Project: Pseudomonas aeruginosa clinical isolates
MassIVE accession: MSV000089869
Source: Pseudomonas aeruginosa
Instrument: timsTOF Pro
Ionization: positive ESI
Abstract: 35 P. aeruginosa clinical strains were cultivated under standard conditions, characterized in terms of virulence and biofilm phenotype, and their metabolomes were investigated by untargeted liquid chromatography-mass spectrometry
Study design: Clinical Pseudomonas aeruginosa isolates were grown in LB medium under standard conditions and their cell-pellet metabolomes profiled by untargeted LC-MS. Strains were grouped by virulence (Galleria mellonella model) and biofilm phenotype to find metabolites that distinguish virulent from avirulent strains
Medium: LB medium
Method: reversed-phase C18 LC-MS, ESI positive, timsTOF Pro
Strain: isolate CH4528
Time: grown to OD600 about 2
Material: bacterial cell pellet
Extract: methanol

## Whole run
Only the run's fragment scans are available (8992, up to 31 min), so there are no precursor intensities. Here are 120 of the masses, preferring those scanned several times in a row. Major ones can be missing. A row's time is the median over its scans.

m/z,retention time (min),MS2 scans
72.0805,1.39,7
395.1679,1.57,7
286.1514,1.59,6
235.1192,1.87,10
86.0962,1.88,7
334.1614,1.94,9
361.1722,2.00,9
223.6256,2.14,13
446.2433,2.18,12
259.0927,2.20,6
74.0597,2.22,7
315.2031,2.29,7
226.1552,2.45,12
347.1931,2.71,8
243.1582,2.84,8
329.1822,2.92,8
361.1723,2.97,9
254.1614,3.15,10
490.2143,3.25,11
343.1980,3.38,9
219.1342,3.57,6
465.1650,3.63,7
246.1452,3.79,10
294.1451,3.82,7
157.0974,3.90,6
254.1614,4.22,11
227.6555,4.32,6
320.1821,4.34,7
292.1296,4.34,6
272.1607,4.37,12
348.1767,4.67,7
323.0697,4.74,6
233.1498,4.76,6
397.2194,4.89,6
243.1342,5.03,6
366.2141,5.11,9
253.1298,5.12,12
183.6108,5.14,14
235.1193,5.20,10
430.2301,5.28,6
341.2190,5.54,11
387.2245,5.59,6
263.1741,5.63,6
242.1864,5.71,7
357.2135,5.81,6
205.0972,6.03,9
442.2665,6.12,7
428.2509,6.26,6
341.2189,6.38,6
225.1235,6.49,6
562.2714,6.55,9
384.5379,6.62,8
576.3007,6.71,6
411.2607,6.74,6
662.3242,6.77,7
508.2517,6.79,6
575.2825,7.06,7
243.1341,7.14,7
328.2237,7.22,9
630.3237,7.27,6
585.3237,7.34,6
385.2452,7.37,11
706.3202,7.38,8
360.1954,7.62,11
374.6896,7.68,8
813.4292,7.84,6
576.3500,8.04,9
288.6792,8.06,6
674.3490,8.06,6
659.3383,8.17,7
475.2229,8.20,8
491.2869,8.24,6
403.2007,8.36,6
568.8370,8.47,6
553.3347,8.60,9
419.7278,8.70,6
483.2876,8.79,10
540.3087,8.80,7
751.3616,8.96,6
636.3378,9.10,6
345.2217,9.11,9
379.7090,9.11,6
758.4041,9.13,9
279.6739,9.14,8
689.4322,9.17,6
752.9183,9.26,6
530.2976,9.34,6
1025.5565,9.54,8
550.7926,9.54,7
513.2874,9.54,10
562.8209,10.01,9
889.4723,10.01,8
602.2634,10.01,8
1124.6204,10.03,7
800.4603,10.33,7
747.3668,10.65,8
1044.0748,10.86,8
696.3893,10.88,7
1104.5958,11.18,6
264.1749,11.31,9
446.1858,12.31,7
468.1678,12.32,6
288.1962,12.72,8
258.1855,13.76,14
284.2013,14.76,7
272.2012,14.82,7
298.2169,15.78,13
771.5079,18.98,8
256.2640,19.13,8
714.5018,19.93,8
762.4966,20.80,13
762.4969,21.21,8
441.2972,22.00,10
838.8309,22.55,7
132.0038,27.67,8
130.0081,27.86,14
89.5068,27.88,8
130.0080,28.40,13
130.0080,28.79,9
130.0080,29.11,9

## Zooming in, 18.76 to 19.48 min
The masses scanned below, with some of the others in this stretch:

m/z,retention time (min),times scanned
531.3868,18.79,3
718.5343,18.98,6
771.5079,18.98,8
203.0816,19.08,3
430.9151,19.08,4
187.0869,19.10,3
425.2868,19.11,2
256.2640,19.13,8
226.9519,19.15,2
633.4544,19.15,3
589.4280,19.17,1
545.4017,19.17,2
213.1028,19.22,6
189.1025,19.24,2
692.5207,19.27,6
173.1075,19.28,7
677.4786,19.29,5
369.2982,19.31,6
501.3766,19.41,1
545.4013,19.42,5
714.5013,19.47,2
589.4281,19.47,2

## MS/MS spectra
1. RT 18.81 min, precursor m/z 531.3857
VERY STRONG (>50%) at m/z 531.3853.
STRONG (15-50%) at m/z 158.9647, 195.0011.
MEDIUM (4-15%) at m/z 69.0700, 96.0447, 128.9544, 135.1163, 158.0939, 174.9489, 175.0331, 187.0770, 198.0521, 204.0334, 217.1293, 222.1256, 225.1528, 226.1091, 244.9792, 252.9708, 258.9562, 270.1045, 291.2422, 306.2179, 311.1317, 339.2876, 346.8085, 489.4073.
Small ions: 96.0447 C5H6NO+, 69.0700 C5H9+.

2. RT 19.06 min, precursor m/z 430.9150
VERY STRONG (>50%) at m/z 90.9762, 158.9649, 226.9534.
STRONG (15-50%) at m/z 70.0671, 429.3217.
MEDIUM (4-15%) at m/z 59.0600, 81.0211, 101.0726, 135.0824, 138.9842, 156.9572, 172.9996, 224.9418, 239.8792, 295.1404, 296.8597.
Reads as salt cluster ion. (p = 0.84)

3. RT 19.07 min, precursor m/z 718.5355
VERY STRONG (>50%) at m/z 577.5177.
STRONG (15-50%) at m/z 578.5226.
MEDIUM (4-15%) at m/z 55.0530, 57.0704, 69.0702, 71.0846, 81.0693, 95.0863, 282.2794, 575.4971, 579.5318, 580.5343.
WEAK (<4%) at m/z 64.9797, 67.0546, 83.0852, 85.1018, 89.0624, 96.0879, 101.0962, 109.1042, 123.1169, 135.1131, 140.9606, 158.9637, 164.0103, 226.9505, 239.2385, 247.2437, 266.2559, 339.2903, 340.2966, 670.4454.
Fragments are those of a phosphatidylethanolamine. Mass fits PE 34:1, C39H76NO8P, as [M+H]+.
Peak assignments:
m/z 57.0704 C4H9+
m/z 69.0702 C5H9+
m/z 81.0693 C6H9+
m/z 95.0863 C7H11+
m/z 282.2794 C18H36NO+
m/z 577.5177 C37H69O4+

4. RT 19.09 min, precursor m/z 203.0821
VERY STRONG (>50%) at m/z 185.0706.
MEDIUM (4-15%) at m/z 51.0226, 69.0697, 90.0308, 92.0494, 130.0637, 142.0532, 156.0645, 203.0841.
Likely formula C11H10N2O2 ([M+H]+, ion C11H11N2O2+). (p = 0.87).
Peak assignments:
m/z 51.0226 C4H3+
m/z 92.0494 C6H6N+
m/z 142.0532 C9H6N2+•
m/z 185.0706 C11H9N2O+ (H2O lost)
m/z 203.0841 precursor

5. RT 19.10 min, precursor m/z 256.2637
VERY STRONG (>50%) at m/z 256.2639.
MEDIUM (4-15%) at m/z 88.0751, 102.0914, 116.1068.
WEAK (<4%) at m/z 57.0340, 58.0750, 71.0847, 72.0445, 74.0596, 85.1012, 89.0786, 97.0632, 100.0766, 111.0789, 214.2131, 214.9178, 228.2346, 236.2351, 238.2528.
Likely formula C16H33NO ([M+H]+, ion C16H34NO+). (p = 0.93).
Peak assignments:
m/z 57.0340 C3H5O+
m/z 71.0847 C5H11+
m/z 72.0445 C3H6NO+
m/z 74.0596 C3H8NO+
m/z 85.1012 C6H13+
m/z 88.0751 C4H10NO+
m/z 100.0766 C5H10NO+
m/z 102.0914 C5H12NO+
m/z 116.1068 C6H14NO+
m/z 238.2528 C16H32N+ (H2O lost)
m/z 256.2639 precursor

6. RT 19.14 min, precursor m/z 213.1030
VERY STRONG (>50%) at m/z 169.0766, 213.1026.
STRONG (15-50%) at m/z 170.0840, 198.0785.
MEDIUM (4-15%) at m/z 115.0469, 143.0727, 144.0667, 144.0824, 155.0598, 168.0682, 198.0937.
[M+H]+ of Harmine (C13H12N2O); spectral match. COc1ccc2c(c1)[nH]c1c(C)nccc12. (Alkaloids and derivatives / Harmala alkaloids).
Peak assignments:
m/z 155.0598 C10H7N2+ (C3H6O lost)
m/z 169.0766 C11H9N2+ (C2H4O lost)
m/z 170.0840 C11H10N2+•
m/z 198.0785 C12H10N2O+•
m/z 213.1026 precursor

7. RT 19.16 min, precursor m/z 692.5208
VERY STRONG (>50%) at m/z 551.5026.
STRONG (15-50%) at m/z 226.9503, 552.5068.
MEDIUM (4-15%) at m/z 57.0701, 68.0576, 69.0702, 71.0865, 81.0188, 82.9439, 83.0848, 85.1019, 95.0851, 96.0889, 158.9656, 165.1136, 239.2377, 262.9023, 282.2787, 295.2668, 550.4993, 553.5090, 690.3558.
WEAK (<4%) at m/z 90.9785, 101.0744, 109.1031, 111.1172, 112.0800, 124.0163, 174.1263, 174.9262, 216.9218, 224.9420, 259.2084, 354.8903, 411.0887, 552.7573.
Fragments are those of a phosphatidylethanolamine. Mass fits PE 32:0, C37H74NO8P, as [M+H]+.
Peak assignments:
m/z 57.0701 C4H9+
m/z 69.0702 C5H9+
m/z 71.0865 C5H11+
m/z 83.0848 C6H11+
m/z 85.1019 C6H13+
m/z 95.0851 C7H11+
m/z 239.2377 C16H31O+
m/z 282.2787 C18H36NO+
m/z 551.5026 C35H67O4+

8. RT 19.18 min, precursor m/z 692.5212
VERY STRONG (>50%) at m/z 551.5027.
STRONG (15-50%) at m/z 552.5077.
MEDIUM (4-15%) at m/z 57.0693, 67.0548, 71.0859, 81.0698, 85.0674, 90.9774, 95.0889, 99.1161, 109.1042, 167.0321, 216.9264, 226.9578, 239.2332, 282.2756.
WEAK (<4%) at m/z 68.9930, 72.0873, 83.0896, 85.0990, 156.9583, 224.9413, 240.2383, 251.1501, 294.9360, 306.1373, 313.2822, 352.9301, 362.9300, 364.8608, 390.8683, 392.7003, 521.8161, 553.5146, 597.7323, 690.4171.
[M+H]+ of PE 32:0, C37H74NO8P (rule-based lipid annotation).
Peak assignments:
m/z 57.0693 C4H9+
m/z 67.0548 C5H7+
m/z 71.0859 C5H11+
m/z 81.0698 C6H9+
m/z 99.1161 C7H15+
m/z 551.5027 C35H67O4+

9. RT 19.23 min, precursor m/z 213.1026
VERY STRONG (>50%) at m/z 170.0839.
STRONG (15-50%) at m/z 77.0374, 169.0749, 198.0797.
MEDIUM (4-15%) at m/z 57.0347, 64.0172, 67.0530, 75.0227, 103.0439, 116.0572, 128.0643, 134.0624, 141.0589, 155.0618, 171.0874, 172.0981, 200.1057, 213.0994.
Likely formula C13H12N2O ([M+H]+, ion C13H13N2O+). (p = 0.95).
Possible structures for C13H12N2O [M+H]+ (probability):
Harmine, COc1ccc2c(c1)[nH]c1c(C)nccc12: 29%
6-Methoxyharman, COc1ccc2[nH]c3c(C)nccc3c2c1: 10%
7-methoxy-1-methyl-2H-pyrido[3,4-b]indole, COc1ccc2c3cc[nH]c(C)c-3nc2c1: 3%
something else: 58%
Peak assignments:
m/z 170.0839 C11H10N2+•
m/z 198.0797 C12H10N2O+•

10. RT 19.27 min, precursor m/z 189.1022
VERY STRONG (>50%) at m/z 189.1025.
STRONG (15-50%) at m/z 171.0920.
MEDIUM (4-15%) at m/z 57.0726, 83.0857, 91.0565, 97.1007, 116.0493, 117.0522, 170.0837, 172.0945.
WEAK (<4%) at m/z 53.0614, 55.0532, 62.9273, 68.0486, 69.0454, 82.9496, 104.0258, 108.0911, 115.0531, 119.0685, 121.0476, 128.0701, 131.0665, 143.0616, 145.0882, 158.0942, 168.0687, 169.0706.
Likely formula C11H12N2O ([M+H]+, ion C11H13N2O+).

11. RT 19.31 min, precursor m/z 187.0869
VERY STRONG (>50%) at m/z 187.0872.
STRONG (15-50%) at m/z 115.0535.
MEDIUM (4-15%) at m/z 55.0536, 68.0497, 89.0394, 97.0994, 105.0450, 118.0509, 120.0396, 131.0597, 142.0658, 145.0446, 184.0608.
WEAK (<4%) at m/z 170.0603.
Likely formula C11H10N2O ([M+H]+, ion C11H11N2O+). (p = 0.88).
Possible structures for C11H10N2O [M+H]+ (probability):
naphthalen-1-ylurea, NC(=O)Nc1cccc2ccccc12: 7%
O=C1C=Cc2[nH]cc3c2C1=CNCC3 (in silico): 4%
something else: 89%
Peak assignments:
m/z 55.0536 C4H7+
m/z 68.0497 C4H6N+
m/z 89.0394 C7H5+ (C4H6N2O lost)
m/z 105.0450 C6H5N2+ (C5H6O lost)
m/z 115.0535 C9H7+ (C2H4N2O lost)
m/z 131.0597 C8H7N2+ (C3H4O lost)
m/z 142.0658 C10H8N+ (CH3NO lost)
m/z 170.0603 C11H8NO+ (NH3 lost)
m/z 187.0872 precursor

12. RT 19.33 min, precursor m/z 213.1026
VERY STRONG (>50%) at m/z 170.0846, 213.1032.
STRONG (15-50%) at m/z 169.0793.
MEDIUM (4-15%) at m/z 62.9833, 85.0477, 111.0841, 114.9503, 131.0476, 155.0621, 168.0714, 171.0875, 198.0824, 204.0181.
Composition C13H13N2O+; not identified further. A better scan would help confirm this.

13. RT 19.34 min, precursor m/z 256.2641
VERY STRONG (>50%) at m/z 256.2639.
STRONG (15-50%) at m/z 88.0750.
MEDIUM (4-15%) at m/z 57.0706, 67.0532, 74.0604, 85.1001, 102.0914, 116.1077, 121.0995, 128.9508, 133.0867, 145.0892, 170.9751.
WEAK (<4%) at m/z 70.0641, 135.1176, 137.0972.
[M+H]+ of C16H33NO; a weak lead is Palmitamide, CCCCCCCCCCCCCCCC(N)=O or something close to it. (p = 0.60).
Possible structures for C16H33NO [M+H]+ (probability):
Palmitamide, CCCCCCCCCCCCCCCC(N)=O: 39%
something else: 61%
Peak assignments:
m/z 57.0706 C4H9+
m/z 74.0604 C3H8NO+
m/z 88.0750 C4H10NO+
m/z 102.0914 C5H12NO+
m/z 116.1077 C6H14NO+
m/z 135.1176 C10H15+
m/z 256.2639 precursor

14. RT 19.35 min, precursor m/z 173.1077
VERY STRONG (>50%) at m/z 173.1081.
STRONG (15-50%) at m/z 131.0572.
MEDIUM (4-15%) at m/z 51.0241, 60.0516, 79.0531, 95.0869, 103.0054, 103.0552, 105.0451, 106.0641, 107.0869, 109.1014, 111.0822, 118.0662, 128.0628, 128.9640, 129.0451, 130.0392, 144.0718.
Ion formula probably C11H13N2+. A better scan would help confirm this.

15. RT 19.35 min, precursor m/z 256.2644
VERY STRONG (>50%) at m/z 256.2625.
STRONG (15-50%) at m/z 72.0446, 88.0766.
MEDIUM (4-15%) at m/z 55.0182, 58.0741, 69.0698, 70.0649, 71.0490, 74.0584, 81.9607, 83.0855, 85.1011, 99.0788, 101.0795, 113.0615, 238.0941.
[M+H]+ of C16H33NO; a weak lead is Palmitamide, CCCCCCCCCCCCCCCC(N)=O or something close to it. A better scan would help confirm this. (p = 0.53).
Possible structures for C16H33NO [M+H]+ (probability):
Palmitamide, CCCCCCCCCCCCCCCC(N)=O: 39%
something else: 61%
Peak assignments:
m/z 55.0182 C3H3O+
m/z 69.0698 C5H9+
m/z 70.0649 C4H8N+
m/z 71.0490 C4H7O+
m/z 72.0446 C3H6NO+
m/z 83.0855 C6H11+
m/z 85.1011 C6H13+
m/z 88.0766 C4H10NO+
m/z 256.2625 precursor

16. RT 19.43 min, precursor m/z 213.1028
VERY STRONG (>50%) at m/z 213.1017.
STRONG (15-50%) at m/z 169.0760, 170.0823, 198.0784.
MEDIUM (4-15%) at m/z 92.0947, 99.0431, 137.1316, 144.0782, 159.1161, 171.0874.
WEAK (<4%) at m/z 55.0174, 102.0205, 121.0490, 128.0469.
Composition C13H13N2O+; not identified further. A better scan would help confirm this.

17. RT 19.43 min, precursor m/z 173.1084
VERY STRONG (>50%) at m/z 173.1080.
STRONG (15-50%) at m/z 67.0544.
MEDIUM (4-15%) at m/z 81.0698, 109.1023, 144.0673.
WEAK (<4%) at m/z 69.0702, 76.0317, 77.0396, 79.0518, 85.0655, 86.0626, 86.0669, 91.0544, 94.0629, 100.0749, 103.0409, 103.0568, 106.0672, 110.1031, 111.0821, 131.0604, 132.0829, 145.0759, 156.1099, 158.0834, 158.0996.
Losses from the precursor: C3H6 to 131.0604. Small ions: 145.0759 C9H9N2+, 131.0604 C8H7N2+, 91.0544 C7H7+, 81.0698 C6H9+, 69.0702 C5H9+, 67.0544 C5H7+.

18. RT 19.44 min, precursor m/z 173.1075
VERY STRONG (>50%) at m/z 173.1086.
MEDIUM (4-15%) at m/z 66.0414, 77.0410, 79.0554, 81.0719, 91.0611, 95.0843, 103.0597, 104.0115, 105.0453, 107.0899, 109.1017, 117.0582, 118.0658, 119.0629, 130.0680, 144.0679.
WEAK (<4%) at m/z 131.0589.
Ion formula probably C11H13N2+.

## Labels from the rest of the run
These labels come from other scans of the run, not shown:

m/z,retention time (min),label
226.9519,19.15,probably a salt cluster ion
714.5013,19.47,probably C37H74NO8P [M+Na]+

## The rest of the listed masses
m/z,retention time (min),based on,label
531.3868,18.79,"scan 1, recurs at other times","no label (perhaps background, or a peak's tail)"
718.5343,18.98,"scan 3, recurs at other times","PE 34:1, C39H76NO8P [M+H]+ (perhaps background, or a peak's tail)"
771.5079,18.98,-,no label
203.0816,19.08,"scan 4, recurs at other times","probably C11H10N2O2 [M+H]+ (perhaps background, or a peak's tail)"
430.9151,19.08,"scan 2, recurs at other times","probably a salt cluster ion (perhaps background, or a peak's tail)"
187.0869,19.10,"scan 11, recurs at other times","probably C11H10N2O [M+H]+ (perhaps background, or a peak's tail)"
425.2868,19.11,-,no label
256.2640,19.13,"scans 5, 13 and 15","tentatively Palmitamide or an isomer, C16H33NO [M+H]+, usually a lab contaminant"
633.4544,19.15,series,"probably an ethoxylated polymer, one of a series 44.026 Da apart in neutral mass"
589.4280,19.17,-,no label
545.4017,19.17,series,"probably an ethoxylated polymer, one of a series 44.026 Da apart in neutral mass"
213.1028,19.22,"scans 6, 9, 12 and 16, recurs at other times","putatively Harmine, C13H12N2O [M+H]+ (perhaps background, or a peak's tail)"
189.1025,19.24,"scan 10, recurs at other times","probably C11H12N2O [M+H]+ (perhaps background, or a peak's tail)"
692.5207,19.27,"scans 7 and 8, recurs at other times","PE 32:0, C37H74NO8P [M+H]+ (perhaps background, or a peak's tail)"
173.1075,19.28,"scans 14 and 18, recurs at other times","tentatively C11H13N2+ (perhaps background, or a peak's tail)"
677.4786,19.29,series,"probably an ethoxylated polymer, one of a series 44.026 Da apart in neutral mass"
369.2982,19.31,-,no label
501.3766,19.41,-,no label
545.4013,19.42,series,"probably an ethoxylated polymer, one of a series 44.026 Da apart in neutral mass"
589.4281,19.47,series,"probably an ethoxylated polymer, one of a series 44.026 Da apart in neutral mass"